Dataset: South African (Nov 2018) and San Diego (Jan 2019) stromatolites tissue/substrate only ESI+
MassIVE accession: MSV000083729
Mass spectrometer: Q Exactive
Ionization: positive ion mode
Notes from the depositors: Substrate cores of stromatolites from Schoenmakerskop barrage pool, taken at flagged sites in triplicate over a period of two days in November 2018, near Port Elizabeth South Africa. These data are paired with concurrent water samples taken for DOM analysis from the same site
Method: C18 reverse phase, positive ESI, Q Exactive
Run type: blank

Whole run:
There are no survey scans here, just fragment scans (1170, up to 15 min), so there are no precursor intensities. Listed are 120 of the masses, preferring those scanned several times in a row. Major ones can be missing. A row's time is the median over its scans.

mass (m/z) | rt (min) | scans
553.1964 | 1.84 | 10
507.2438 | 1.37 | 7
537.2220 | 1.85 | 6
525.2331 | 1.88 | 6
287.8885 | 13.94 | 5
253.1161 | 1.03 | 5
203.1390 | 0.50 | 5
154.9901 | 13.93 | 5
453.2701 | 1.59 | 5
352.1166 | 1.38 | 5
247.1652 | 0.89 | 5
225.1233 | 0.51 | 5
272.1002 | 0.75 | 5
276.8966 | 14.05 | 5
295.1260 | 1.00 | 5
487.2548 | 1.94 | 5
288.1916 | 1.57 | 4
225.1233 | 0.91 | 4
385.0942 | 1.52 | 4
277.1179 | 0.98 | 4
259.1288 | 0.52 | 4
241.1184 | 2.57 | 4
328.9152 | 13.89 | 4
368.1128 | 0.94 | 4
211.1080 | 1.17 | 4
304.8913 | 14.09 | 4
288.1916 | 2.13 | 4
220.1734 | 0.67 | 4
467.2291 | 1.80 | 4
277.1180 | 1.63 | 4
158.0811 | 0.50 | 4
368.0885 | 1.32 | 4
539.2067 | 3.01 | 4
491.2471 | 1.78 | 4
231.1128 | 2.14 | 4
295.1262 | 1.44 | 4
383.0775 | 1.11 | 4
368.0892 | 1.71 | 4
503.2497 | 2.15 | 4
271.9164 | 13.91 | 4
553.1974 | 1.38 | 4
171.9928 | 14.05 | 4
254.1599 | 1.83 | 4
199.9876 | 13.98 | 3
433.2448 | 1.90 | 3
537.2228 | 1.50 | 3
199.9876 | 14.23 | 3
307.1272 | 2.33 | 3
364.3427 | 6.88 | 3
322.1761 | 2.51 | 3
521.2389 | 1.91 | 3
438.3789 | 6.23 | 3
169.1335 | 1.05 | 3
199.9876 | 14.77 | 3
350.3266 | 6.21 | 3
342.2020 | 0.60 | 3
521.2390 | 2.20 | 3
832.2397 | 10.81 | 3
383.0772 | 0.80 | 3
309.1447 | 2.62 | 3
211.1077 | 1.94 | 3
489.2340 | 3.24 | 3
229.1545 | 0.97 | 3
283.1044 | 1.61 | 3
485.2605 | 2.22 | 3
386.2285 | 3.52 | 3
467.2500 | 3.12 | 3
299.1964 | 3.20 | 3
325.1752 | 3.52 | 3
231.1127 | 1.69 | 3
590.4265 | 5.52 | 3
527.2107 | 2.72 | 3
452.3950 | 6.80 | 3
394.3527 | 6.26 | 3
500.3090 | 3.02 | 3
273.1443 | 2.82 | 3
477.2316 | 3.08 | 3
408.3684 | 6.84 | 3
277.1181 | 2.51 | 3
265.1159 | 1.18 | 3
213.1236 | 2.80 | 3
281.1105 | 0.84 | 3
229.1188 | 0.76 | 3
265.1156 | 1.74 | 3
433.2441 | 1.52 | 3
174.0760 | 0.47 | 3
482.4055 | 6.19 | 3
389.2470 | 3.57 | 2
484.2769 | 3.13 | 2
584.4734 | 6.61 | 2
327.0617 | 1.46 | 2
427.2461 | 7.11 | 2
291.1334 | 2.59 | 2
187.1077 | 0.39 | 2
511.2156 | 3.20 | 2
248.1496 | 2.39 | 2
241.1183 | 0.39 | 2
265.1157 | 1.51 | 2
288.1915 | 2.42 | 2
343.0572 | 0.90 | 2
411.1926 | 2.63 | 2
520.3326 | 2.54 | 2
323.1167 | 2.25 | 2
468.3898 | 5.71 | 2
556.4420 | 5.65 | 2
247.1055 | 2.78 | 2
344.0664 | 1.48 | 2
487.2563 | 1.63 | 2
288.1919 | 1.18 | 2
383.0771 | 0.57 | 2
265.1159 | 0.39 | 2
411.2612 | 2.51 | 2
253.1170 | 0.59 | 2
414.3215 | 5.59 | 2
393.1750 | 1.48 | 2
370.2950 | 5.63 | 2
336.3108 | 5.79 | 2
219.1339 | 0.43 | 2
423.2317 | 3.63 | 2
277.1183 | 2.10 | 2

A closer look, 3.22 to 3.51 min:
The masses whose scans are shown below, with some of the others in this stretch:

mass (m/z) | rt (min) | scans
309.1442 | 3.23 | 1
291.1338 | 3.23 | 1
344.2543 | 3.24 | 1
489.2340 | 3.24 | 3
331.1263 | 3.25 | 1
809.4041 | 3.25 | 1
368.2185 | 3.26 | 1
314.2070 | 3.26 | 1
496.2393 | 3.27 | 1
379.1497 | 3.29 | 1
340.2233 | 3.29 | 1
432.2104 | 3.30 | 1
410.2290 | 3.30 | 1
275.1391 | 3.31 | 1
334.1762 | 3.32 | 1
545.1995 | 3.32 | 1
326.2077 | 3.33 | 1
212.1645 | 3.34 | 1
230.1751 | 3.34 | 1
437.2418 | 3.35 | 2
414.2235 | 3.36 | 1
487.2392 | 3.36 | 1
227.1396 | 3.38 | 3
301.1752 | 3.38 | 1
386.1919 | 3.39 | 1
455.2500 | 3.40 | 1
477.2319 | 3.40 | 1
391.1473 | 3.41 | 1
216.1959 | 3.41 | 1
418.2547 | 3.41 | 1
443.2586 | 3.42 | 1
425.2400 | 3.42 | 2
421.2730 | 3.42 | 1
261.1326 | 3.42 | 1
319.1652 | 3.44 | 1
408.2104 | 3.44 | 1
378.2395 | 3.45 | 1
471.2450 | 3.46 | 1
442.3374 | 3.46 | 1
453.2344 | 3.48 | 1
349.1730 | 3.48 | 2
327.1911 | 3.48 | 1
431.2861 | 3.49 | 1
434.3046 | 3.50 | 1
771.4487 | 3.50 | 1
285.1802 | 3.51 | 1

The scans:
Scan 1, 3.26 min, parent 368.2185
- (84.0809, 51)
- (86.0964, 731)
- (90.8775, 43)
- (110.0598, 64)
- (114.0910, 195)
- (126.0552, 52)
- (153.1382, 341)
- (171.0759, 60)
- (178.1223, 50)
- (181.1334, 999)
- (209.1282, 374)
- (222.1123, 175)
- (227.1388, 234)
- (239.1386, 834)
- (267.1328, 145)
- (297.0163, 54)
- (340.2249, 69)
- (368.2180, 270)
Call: Ranked ion formulas (unconfirmed): C18H30N3O5+, score 0.68. If right, neutral C18H29N3O5, [M+H]+. Assuming C18H30N3O5+: fragments: 267.1328 C13H19N2O4+, 239.1386 C12H19N2O3+, 227.1388 C11H19N2O3+, 222.1123 C12H16NO3+, 209.1282 C11H17N2O2+, 181.1334 C10H17N2O+, 178.1223 C11H16NO+, 171.0759 C7H11N2O3+, 153.1382 C9H17N2+, 126.0552 C6H8NO2+, 114.0910 C6H12NO+, 110.0598 C6H8NO+, 86.0964 C5H12N+, 84.0809 C5H10N+.

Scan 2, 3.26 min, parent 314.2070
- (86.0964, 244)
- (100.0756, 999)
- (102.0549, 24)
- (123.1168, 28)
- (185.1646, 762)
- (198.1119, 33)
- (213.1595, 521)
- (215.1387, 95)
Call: Best ion formula, uncertain: C15H28N3O4+. (p = 0.63).
Peak formulas, by exact mass:
  m/z 86.0964 C5H12N+
  m/z 100.0756 C5H10NO+
  m/z 185.1646 C10H21N2O+
  m/z 213.1595 C11H21N2O2+
  m/z 215.1387 C10H19N2O3+ (C5H9NO lost)

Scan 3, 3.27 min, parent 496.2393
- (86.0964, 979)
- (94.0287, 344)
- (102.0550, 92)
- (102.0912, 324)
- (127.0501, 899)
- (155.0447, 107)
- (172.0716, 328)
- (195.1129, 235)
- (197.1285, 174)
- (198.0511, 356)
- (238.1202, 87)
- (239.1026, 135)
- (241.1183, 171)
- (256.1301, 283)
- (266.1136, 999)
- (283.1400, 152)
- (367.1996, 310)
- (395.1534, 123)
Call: Small ions: 172.0716 C6H10N3O3+, 155.0447 C6H7N2O3+, 127.0501 C5H7N2O2+, 102.0912 C5H12NO+, 102.0550 C4H8NO2+, 94.0287 C5H4NO+, 86.0964 C5H12N+. Commonly read as 86.0964 (leucine or isoleucine immonium), though other structures fit.

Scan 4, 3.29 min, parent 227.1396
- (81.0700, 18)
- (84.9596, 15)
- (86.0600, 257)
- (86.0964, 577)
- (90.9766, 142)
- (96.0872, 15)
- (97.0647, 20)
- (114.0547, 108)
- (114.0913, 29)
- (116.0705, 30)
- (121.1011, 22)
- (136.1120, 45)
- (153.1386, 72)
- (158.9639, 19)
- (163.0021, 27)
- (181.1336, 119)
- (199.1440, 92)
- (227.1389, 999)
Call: Composition C11H19N2O3+; not identified further. (p = 1.00). Likely class: Carboxylic acids and derivatives.
Peak formulas, by exact mass:
  m/z 86.0600 C4H8NO+
  m/z 86.0964 C5H12N+
  m/z 114.0547 C5H8NO2+
  m/z 114.0913 C6H12NO+
  m/z 116.0705 C5H10NO2+
  m/z 136.1120 C9H14N+ (C2H5NO3 lost)
  m/z 153.1386 C9H17N2+ (C2H2O3 lost)
  m/z 181.1336 C10H17N2O+ (CH2O2 lost)
  m/z 199.1440 C10H19N2O2+ (CO lost)
  m/z 227.1389 precursor

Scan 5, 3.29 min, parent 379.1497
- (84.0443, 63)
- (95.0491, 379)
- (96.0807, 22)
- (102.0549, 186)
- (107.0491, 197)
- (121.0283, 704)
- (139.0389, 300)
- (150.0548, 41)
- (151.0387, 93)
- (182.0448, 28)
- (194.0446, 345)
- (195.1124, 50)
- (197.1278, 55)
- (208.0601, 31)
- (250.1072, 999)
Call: Best ion formula, uncertain: C18H23N2O7+. (p = 0.64).
Peak formulas, by exact mass:
  m/z 84.0443 C4H6NO+
  m/z 95.0491 C6H7O+
  m/z 102.0549 C4H8NO2+
  m/z 107.0491 C7H7O+
  m/z 121.0283 C7H5O2+
  m/z 139.0389 C7H7O3+
  m/z 150.0548 C8H8NO2+
  m/z 151.0387 C8H7O3+
  m/z 194.0446 C9H8NO4+
  m/z 195.1124 C10H15N2O2+
  m/z 197.1278 C10H17N2O2+
  m/z 250.1072 C13H16NO4+

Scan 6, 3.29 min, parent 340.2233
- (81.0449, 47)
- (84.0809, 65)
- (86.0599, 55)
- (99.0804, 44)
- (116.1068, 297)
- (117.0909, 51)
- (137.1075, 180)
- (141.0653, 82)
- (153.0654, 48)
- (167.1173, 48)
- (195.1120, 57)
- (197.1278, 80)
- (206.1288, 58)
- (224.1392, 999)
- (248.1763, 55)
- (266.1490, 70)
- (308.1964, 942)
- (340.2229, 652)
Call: Best ion formula, uncertain: C17H30N3O4+. (p = 0.62).
Peak formulas, by exact mass:
  m/z 81.0449 C4H5N2+
  m/z 84.0809 C5H10N+
  m/z 86.0599 C4H8NO+
  m/z 99.0804 C6H11O+
  m/z 116.1068 C6H14NO+
  m/z 117.0909 C6H13O2+
  m/z 137.1075 C8H13N2+
  m/z 141.0653 C6H9N2O2+
  m/z 153.0654 C7H9N2O2+
  m/z 167.1173 C9H15N2O+
  m/z 195.1120 C10H15N2O2+
  m/z 197.1278 C10H17N2O2+
  m/z 206.1288 C11H16N3O+
  m/z 224.1392 C11H18N3O2+
  m/z 248.1763 C14H22N3O+ (C3H8O3 lost)
  m/z 266.1490 C13H20N3O3+ (C4H10O lost)
  m/z 308.1964 C16H26N3O3+ (CH4O lost)
  m/z 340.2229 precursor
Possible structures for C17H29N3O4 [M+H]+ (probability):
  [C-]#[N+]C(C)CC(=O)NC1CCC(CNC(=O)CCC(C)C)OC1O (20%)
  CC(C)COC(=O)CC1C(=O)NCCN1CC(=O)N1CCCCC1 (6%)
  none of these (74%)

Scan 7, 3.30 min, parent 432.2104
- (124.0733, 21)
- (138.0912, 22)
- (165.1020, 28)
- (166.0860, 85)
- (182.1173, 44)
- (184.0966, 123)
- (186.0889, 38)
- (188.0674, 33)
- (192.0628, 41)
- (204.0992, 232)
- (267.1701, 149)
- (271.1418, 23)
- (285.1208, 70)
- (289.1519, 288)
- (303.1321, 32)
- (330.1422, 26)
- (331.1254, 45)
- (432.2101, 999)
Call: Small ions: 165.1020 C9H13N2O+, 138.0912 C8H12NO+. Ranked ion formulas (unconfirmed): C20H31N3NaO6+, score 0.33.

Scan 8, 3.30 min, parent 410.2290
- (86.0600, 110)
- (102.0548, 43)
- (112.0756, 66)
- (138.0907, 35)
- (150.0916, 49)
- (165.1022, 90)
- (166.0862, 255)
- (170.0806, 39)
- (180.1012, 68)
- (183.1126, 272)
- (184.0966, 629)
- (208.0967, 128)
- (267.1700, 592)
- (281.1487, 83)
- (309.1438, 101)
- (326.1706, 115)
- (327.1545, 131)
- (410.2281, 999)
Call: Best ion formula, uncertain: C20H32N3O6+. (p = 0.60).
Peak formulas, by exact mass:
  m/z 86.0600 C4H8NO+
  m/z 102.0548 C4H8NO2+
  m/z 112.0756 C6H10NO+
  m/z 138.0907 C8H12NO+
  m/z 150.0916 C9H12NO+
  m/z 165.1022 C9H13N2O+
  m/z 166.0862 C9H12NO2+
  m/z 170.0806 C8H12NO3+
  m/z 180.1012 C10H14NO2+
  m/z 183.1126 C9H15N2O2+
  m/z 184.0966 C9H14NO3+
  m/z 208.0967 C11H14NO3+
  m/z 267.1700 C14H23N2O3+
  m/z 281.1487 C14H21N2O4+
  m/z 309.1438 C15H21N2O5+
  m/z 326.1706 C15H24N3O5+ (C5H8O lost)
  m/z 327.1545 C15H23N2O6+ (C5H9N lost)
  m/z 410.2281 precursor

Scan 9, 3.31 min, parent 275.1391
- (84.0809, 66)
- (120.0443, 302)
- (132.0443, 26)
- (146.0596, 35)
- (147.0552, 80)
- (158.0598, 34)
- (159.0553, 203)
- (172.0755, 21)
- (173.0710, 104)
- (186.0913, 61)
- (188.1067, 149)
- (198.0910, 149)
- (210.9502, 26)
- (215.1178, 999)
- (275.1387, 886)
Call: C15H19N2O3+; most likely C15H18N2O3 as [M+H]+. No structure assigned. (p = 0.86).
Peak formulas, by exact mass:
  m/z 84.0809 C5H10N+
  m/z 120.0443 C7H6NO+
  m/z 147.0552 C8H7N2O+
  m/z 159.0553 C9H7N2O+
  m/z 173.0710 C10H9N2O+
  m/z 186.0913 C12H12NO+ (C3H7NO2 lost)
  m/z 188.1067 C12H14NO+ (C3H5NO2 lost)
  m/z 198.0910 C13H12NO+ (C2H7NO2 lost)
  m/z 215.1178 C13H15N2O+ (C2H4O2 lost)
  m/z 275.1387 precursor

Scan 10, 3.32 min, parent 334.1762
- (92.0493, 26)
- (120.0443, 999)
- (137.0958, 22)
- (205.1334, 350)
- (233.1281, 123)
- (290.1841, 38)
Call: C17H24N3O4+; most likely C17H23N3O4 as [M+H]+. No structure assigned. (p = 0.73).
Peak formulas, by exact mass:
  m/z 120.0443 C7H6NO+
  m/z 205.1334 C12H17N2O+
  m/z 233.1281 C13H17N2O2+

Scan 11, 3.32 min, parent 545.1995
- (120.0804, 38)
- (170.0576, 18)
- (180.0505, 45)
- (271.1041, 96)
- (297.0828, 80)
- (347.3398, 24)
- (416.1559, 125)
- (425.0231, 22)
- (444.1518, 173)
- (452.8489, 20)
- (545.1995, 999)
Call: Precursor loses C5H7NO3 to 416.1559. Small ions: 120.0804 C8H10N+. Commonly read as 120.0804 (phenylalanine immonium), though other structures fit.

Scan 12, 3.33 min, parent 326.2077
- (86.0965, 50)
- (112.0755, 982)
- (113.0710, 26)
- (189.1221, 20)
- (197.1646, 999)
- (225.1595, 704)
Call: C16H28N3O4+ fits the precursor's mass; [M+H]+ of C16H27N3O4. Structure not assigned.
Peak formulas, by exact mass:
  m/z 86.0965 C5H12N+
  m/z 112.0755 C6H10NO+
  m/z 197.1646 C11H21N2O+
  m/z 225.1595 C12H21N2O2+

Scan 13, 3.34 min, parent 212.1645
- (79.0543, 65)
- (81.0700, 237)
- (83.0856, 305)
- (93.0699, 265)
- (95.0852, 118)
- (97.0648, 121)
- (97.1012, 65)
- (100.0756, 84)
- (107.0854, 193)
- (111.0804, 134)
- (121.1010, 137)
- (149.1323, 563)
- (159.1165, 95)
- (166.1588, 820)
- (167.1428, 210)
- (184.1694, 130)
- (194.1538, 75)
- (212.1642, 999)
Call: Composition C12H22NO2+; not identified further. (p = 1.00).
Peak formulas, by exact mass:
  m/z 79.0543 C6H7+
  m/z 81.0700 C6H9+
  m/z 83.0856 C6H11+
  m/z 93.0699 C7H9+
  m/z 95.0852 C7H11+
  m/z 97.0648 C6H9O+
  m/z 97.1012 C7H13+
  m/z 100.0756 C5H10NO+
  m/z 107.0854 C8H11+
  m/z 111.0804 C7H11O+
  m/z 121.1010 C9H13+ (C3H9NO2 lost)
  m/z 149.1323 C11H17+ (CH5NO2 lost)
  m/z 159.1165 C12H15+ (2 H2O + NH3 lost)
  m/z 166.1588 C11H20N+ (CH2O2 lost)
  m/z 167.1428 C11H19O+ (CH3NO lost)
  m/z 184.1694 C11H22NO+ (CO lost)
  m/z 194.1538 C12H20NO+ (H2O lost)
  m/z 212.1642 precursor

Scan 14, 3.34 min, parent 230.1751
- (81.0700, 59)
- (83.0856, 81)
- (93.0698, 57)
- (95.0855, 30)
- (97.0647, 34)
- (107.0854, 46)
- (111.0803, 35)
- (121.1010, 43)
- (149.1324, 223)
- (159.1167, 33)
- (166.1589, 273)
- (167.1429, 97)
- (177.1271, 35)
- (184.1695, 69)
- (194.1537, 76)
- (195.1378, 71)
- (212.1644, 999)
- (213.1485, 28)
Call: C12H24NO3+; most likely C12H23NO3 as [M+H]+. No structure assigned. (p = 0.98). Likely class: Fatty Acyls.
Peak formulas, by exact mass:
  m/z 81.0700 C6H9+
  m/z 83.0856 C6H11+
  m/z 93.0698 C7H9+
  m/z 107.0854 C8H11+
  m/z 121.1010 C9H13+
  m/z 149.1324 C11H17+
  m/z 166.1589 C11H20N+ (CH2O2 + H2O lost)
  m/z 167.1429 C11H19O+ (CH5NO2 lost)
  m/z 184.1695 C11H22NO+ (CH2O2 lost)
  m/z 194.1537 C12H20NO+ (2 H2O lost)
  m/z 195.1378 C12H19O2+ (H2O + NH3 lost)
  m/z 212.1644 C12H22NO2+ (H2O lost)
Possible structures for C12H23NO3 [M+H]+ (probability):
  12-amino-12-oxododecanoic acid, NC(=O)CCCCCCCCCCC(=O)O (in silico) (21%)
  none of these (79%)

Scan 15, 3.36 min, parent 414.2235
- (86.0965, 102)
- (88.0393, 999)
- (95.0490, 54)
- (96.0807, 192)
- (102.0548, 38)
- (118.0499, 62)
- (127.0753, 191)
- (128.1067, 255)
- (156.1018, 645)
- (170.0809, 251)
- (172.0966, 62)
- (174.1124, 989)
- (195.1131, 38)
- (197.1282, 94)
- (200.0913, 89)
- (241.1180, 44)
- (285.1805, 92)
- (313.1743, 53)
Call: Best ion formula, uncertain: C19H32N3O7+. (p = 0.58).
Peak formulas, by exact mass:
  m/z 86.0965 C5H12N+
  m/z 88.0393 C3H6NO2+
  m/z 95.0490 C6H7O+
  m/z 96.0807 C6H10N+
  m/z 118.0499 C4H8NO3+
  m/z 127.0753 C7H11O2+
  m/z 128.1067 C7H14NO+
  m/z 156.1018 C8H14NO2+
  m/z 170.0809 C8H12NO3+
  m/z 172.0966 C8H14NO3+
  m/z 174.1124 C8H16NO3+
  m/z 197.1282 C10H17N2O2+
  m/z 200.0913 C9H14NO4+
  m/z 241.1180 C11H17N2O4+
  m/z 285.1805 C14H25N2O4+
  m/z 313.1743 C15H25N2O5+

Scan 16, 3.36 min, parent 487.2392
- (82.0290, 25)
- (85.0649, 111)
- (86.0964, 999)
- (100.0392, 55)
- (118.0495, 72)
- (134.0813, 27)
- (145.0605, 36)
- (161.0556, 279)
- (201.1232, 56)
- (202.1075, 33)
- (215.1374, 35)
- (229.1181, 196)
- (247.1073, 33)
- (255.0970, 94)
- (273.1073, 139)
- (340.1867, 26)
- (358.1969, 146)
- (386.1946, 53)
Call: Precursor loses C5H7NO3 to 358.1969. Small ions: 118.0495 C4H8NO3+, 100.0392 C4H6NO2+, 86.0964 C5H12N+, 85.0649 C5H9O+. Commonly read as 86.0964 (leucine or isoleucine immonium), though other structures fit. Ranked ion formulas (unconfirmed): C21H35N4O9+, score 0.12.

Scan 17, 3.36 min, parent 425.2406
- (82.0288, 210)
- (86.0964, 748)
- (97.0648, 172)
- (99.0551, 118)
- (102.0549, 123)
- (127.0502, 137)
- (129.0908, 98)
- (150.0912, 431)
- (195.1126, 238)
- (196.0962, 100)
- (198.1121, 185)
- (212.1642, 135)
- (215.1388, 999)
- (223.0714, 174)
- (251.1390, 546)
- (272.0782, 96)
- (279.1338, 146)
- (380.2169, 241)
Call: Best ion formula, uncertain: C20H33N4O6+. A better scan would help confirm this. (p = 0.75).
Peak formulas, by exact mass:
  m/z 82.0288 C4H4NO+
  m/z 86.0964 C5H12N+
  m/z 97.0648 C6H9O+
  m/z 99.0551 C4H7N2O+
  m/z 102.0549 C4H8NO2+
  m/z 127.0502 C5H7N2O2+
  m/z 129.0908 C7H13O2+
  m/z 150.0912 C9H12NO+
  m/z 195.1126 C10H15N2O2+
  m/z 196.0962 C10H14NO3+
  m/z 198.1121 C10H16NO3+
  m/z 212.1642 C12H22NO2+
  m/z 215.1388 C10H19N2O3+
  m/z 223.0714 C10H11N2O4+
  m/z 251.1390 C13H19N2O3+
  m/z 279.1338 C14H19N2O4+
  m/z 380.2169 C19H30N3O5+ (CH3NO lost)

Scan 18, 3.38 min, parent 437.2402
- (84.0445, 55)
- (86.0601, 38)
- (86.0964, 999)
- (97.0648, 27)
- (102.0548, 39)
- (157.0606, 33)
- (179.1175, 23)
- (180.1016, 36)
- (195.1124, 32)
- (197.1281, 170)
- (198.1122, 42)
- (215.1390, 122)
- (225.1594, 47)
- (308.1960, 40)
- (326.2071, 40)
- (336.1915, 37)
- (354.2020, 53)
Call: Small ions: 86.0964 C5H12N+, 84.0445 C4H6NO+. Commonly read as 86.0964 (leucine or isoleucine immonium), though other structures fit. Ranked ion formulas (unconfirmed): C21H33N4O6+, score 0.09.

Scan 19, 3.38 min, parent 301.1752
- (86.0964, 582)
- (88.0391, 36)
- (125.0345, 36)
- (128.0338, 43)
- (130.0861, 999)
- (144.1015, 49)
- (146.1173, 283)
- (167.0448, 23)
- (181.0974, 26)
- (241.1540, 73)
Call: C14H25N2O5+; most likely C14H24N2O5 as [M+H]+. No structure assigned. (p = 0.82). Likely class: Carboxylic acids and derivatives.
Peak formulas, by exact mass:
  m/z 86.0964 C5H12N+
  m/z 128.0338 C5H6NO3+
  m/z 130.0861 C6H12NO2+
  m/z 144.1015 C7H14NO2+
  m/z 146.1173 C7H16NO2+
  m/z 241.1540 C12H21N2O3+ (C2H4O2 lost)

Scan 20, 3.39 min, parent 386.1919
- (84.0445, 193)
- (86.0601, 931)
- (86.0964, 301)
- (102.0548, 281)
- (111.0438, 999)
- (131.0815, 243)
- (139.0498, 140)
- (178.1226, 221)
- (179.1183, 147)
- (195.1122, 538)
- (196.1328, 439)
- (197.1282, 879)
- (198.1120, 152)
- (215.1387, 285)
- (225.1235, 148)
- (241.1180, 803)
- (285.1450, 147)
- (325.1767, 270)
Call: Best ion formula, uncertain: C17H28N3O7+. (p = 0.80).
Peak formulas, by exact mass:
  m/z 84.0445 C4H6NO+
  m/z 86.0601 C4H8NO+
  m/z 86.0964 C5H12N+
  m/z 102.0548 C4H8NO2+
  m/z 111.0438 C6H7O2+
  m/z 131.0815 C5H11N2O2+
  m/z 139.0498 C6H7N2O2+
  m/z 178.1226 C11H16NO+
  m/z 179.1183 C10H15N2O+
  m/z 195.1122 C10H15N2O2+
  m/z 196.1328 C11H18NO2+
  m/z 197.1282 C10H17N2O2+
  m/z 198.1120 C10H16NO3+
  m/z 215.1387 C10H19N2O3+
  m/z 225.1235 C11H17N2O3+
  m/z 241.1180 C11H17N2O4+
  m/z 285.1450 C13H21N2O5+
  m/z 325.1767 C16H25N2O5+ (CH3NO2 lost)

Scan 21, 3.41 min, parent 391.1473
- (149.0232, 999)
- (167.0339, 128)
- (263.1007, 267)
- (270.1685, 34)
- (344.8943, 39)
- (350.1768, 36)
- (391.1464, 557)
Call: Best ion formula, uncertain: C17H24N2NaO7+. Another ion of the same compound would help confirm this. (p = 0.79).
Peak formulas, by exact mass:
  m/z 149.0232 C8H5O3+
  m/z 167.0339 C8H7O4+
  m/z 263.1007 C11H16N2NaO4+
  m/z 391.1464 precursor

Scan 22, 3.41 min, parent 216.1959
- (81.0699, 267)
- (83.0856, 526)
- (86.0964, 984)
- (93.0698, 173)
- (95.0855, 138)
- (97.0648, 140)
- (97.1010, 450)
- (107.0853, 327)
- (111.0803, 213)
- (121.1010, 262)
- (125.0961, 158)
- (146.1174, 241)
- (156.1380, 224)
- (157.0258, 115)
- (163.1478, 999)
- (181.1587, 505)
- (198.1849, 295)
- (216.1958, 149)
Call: Composition C12H26NO2+; not identified further. (p = 1.00).
Peak formulas, by exact mass:
  m/z 81.0699 C6H9+
  m/z 83.0856 C6H11+
  m/z 86.0964 C5H12N+
  m/z 93.0698 C7H9+
  m/z 95.0855 C7H11+
  m/z 97.0648 C6H9O+
  m/z 97.1010 C7H13+
  m/z 107.0853 C8H11+
  m/z 111.0803 C7H11O+
  m/z 121.1010 C9H13+
  m/z 146.1174 C7H16NO2+ (C5H10 lost)
  m/z 156.1380 C9H18NO+ (C3H8O lost)
  m/z 163.1478 C12H19+ (2 H2O + NH3 lost)
  m/z 181.1587 C12H21O+ (H2O + NH3 lost)
  m/z 198.1849 C12H24NO+ (H2O lost)
  m/z 216.1958 precursor

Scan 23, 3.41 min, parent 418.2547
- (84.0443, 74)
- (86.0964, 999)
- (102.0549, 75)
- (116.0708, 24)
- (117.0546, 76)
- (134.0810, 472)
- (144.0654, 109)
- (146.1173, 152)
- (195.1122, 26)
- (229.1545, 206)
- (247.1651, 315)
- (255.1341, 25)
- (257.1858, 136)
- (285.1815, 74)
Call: Best ion formula, uncertain: C19H36N3O7+. (p = 0.63).
Peak formulas, by exact mass:
  m/z 84.0443 C4H6NO+
  m/z 86.0964 C5H12N+
  m/z 102.0549 C4H8NO2+
  m/z 117.0546 C5H9O3+
  m/z 134.0810 C5H12NO3+
  m/z 144.0654 C6H10NO3+
  m/z 146.1173 C7H16NO2+
  m/z 229.1545 C11H21N2O3+
  m/z 247.1651 C11H23N2O4+
  m/z 257.1858 C13H25N2O3+
  m/z 285.1815 C14H25N2O4+

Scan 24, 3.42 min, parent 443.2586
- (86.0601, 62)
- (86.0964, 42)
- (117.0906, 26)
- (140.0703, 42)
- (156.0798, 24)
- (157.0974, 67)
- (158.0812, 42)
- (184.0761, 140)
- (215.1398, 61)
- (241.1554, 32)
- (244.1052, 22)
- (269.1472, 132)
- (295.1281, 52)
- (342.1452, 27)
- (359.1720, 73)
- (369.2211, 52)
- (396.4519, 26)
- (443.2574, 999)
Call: Small ions: 158.0812 C7H12NO3+, 157.0974 C7H13N2O2+, 140.0703 C7H10NO2+, 86.0964 C5H12N+, 86.0601 C4H8NO+.

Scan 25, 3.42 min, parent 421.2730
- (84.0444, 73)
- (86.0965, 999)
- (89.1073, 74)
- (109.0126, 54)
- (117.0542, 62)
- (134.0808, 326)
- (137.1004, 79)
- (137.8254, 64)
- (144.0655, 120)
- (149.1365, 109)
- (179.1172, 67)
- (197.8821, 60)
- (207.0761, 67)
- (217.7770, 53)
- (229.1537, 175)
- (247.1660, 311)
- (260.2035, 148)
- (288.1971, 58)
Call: Small ions: 144.0655 C6H10NO3+, 134.0808 C5H12NO3+, 117.0542 C5H9O3+, 89.1073 C4H13N2+, 86.0965 C5H12N+, 84.0444 C4H6NO+. Commonly read as 86.0965 (leucine or isoleucine immonium), though other structures fit. Ranked ion formulas (unconfirmed): C20H41N2O5S+, score 0.15.

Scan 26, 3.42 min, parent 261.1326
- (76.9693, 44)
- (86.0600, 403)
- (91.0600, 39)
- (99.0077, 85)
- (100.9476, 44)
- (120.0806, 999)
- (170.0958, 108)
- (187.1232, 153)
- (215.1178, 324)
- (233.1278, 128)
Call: Small ions: 120.0806 C8H10N+, 99.0077 C4H3O3+, 86.0600 C4H8NO+. Commonly read as 120.0806 (phenylalanine immonium), though other structures fit.

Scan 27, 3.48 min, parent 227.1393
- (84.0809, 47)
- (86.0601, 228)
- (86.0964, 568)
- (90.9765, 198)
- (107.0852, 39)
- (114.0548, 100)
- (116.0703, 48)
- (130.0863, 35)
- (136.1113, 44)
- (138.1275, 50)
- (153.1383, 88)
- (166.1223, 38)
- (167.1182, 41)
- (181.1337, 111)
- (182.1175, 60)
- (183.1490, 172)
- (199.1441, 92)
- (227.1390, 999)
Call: [M+H]+ of C11H18N2O3; a weak lead is cyclo(L-Leu-L-4-Hyp), CC(C)CC1NC(=O)C2CC(O)CN2C1=O or something close to it. (p = 0.51). Likely class: Carboxylic acids and derivatives.
Peak formulas, by exact mass:
  m/z 84.0809 C5H10N+
  m/z 86.0601 C4H8NO+
  m/z 86.0964 C5H12N+
  m/z 107.0852 C8H11+
  m/z 114.0548 C5H8NO2+
  m/z 116.0703 C5H10NO2+
  m/z 130.0863 C6H12NO2+ (C5H7NO lost)
  m/z 136.1113 C9H14N+ (C2H5NO3 lost)
  m/z 138.1275 C9H16N+ (C2H3NO3 lost)
  m/z 153.1383 C9H17N2+ (C2H2O3 lost)
  m/z 166.1223 C10H16NO+ (CH3NO2 lost)
  m/z 167.1182 C9H15N2O+ (C2H4O2 lost)
  m/z 181.1337 C10H17N2O+ (CH2O2 lost)
  m/z 182.1175 C10H16NO2+ (CH3NO lost)
  m/z 183.1490 C10H19N2O+ (CO2 lost)
  m/z 199.1441 C10H19N2O2+ (CO lost)
  m/z 227.1390 precursor

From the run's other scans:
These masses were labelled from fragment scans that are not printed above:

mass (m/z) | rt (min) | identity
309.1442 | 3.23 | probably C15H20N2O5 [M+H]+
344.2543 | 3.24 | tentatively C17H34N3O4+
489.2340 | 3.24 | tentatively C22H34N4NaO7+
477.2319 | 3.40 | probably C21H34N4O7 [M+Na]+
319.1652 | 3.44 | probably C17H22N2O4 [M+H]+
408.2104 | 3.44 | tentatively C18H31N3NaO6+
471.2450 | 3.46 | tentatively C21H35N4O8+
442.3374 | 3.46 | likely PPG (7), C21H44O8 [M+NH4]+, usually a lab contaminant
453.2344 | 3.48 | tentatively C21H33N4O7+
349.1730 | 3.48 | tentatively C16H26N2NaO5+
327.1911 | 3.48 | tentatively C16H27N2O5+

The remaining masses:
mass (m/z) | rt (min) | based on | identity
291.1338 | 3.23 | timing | probably [M+H-H2O]+ of the molecule that gives 309.1442 (C15H20N2O5)
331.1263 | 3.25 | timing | probably [M+Na]+ of the molecule that gives 309.1442 (C15H20N2O5)
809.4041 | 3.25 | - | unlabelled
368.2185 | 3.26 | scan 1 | unlabelled
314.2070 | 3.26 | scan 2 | tentatively C15H28N3O4+
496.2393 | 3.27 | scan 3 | unlabelled
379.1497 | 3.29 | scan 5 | tentatively C18H23N2O7+
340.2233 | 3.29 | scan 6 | tentatively C17H30N3O4+
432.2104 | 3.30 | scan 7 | unlabelled
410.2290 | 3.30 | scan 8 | tentatively C20H32N3O6+
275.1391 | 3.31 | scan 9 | probably C15H18N2O3 [M+H]+
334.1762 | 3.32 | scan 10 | probably C17H23N3O4 [M+H]+
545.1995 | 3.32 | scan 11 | unlabelled
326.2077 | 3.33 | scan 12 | probably C16H27N3O4 [M+H]+
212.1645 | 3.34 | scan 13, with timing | probably [M+H-H2O]+ of the molecule that gives 230.1751 (C12H23NO3)
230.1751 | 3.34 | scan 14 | probably C12H23NO3 [M+H]+
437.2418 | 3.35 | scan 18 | unlabelled
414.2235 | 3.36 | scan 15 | tentatively C19H32N3O7+
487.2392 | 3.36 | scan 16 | unlabelled
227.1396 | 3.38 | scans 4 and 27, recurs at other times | tentatively cyclo(L-Leu-L-4-Hyp) or an isomer, C11H18N2O3 [M+H]+ (perhaps background, or a peak's tail)
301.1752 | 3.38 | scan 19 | probably C14H24N2O5 [M+H]+
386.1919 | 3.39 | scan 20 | tentatively C17H28N3O7+
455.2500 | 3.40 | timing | probably [M+H]+ of the molecule that gives 477.2319 (C21H34N4O7)
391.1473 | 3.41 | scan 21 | tentatively C17H24N2NaO7+
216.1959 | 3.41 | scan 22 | C12H26NO2+
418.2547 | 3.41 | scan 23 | tentatively C19H36N3O7+
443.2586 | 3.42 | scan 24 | unlabelled
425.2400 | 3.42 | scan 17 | tentatively C20H33N4O6+
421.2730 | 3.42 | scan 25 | unlabelled
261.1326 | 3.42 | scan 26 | unlabelled
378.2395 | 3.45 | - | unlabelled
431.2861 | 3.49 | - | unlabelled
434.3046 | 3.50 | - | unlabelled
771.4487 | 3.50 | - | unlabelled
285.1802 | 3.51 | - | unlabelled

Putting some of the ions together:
- At 3.23 min, 3 masses probably come from one molecule, C15H20N2O5: 309.1442 [M+H]+, 331.1263 [M+Na]+ and 291.1338 [M+H-H2O]+.
- At 3.34 min, 2 masses probably come from one molecule, C12H23NO3: 230.1751 [M+H]+ and 212.1645 [M+H-H2O]+.
- At 3.40 min, 2 masses probably come from one molecule, C21H34N4O7: 477.2319 [M+Na]+ and 455.2500 [M+H]+.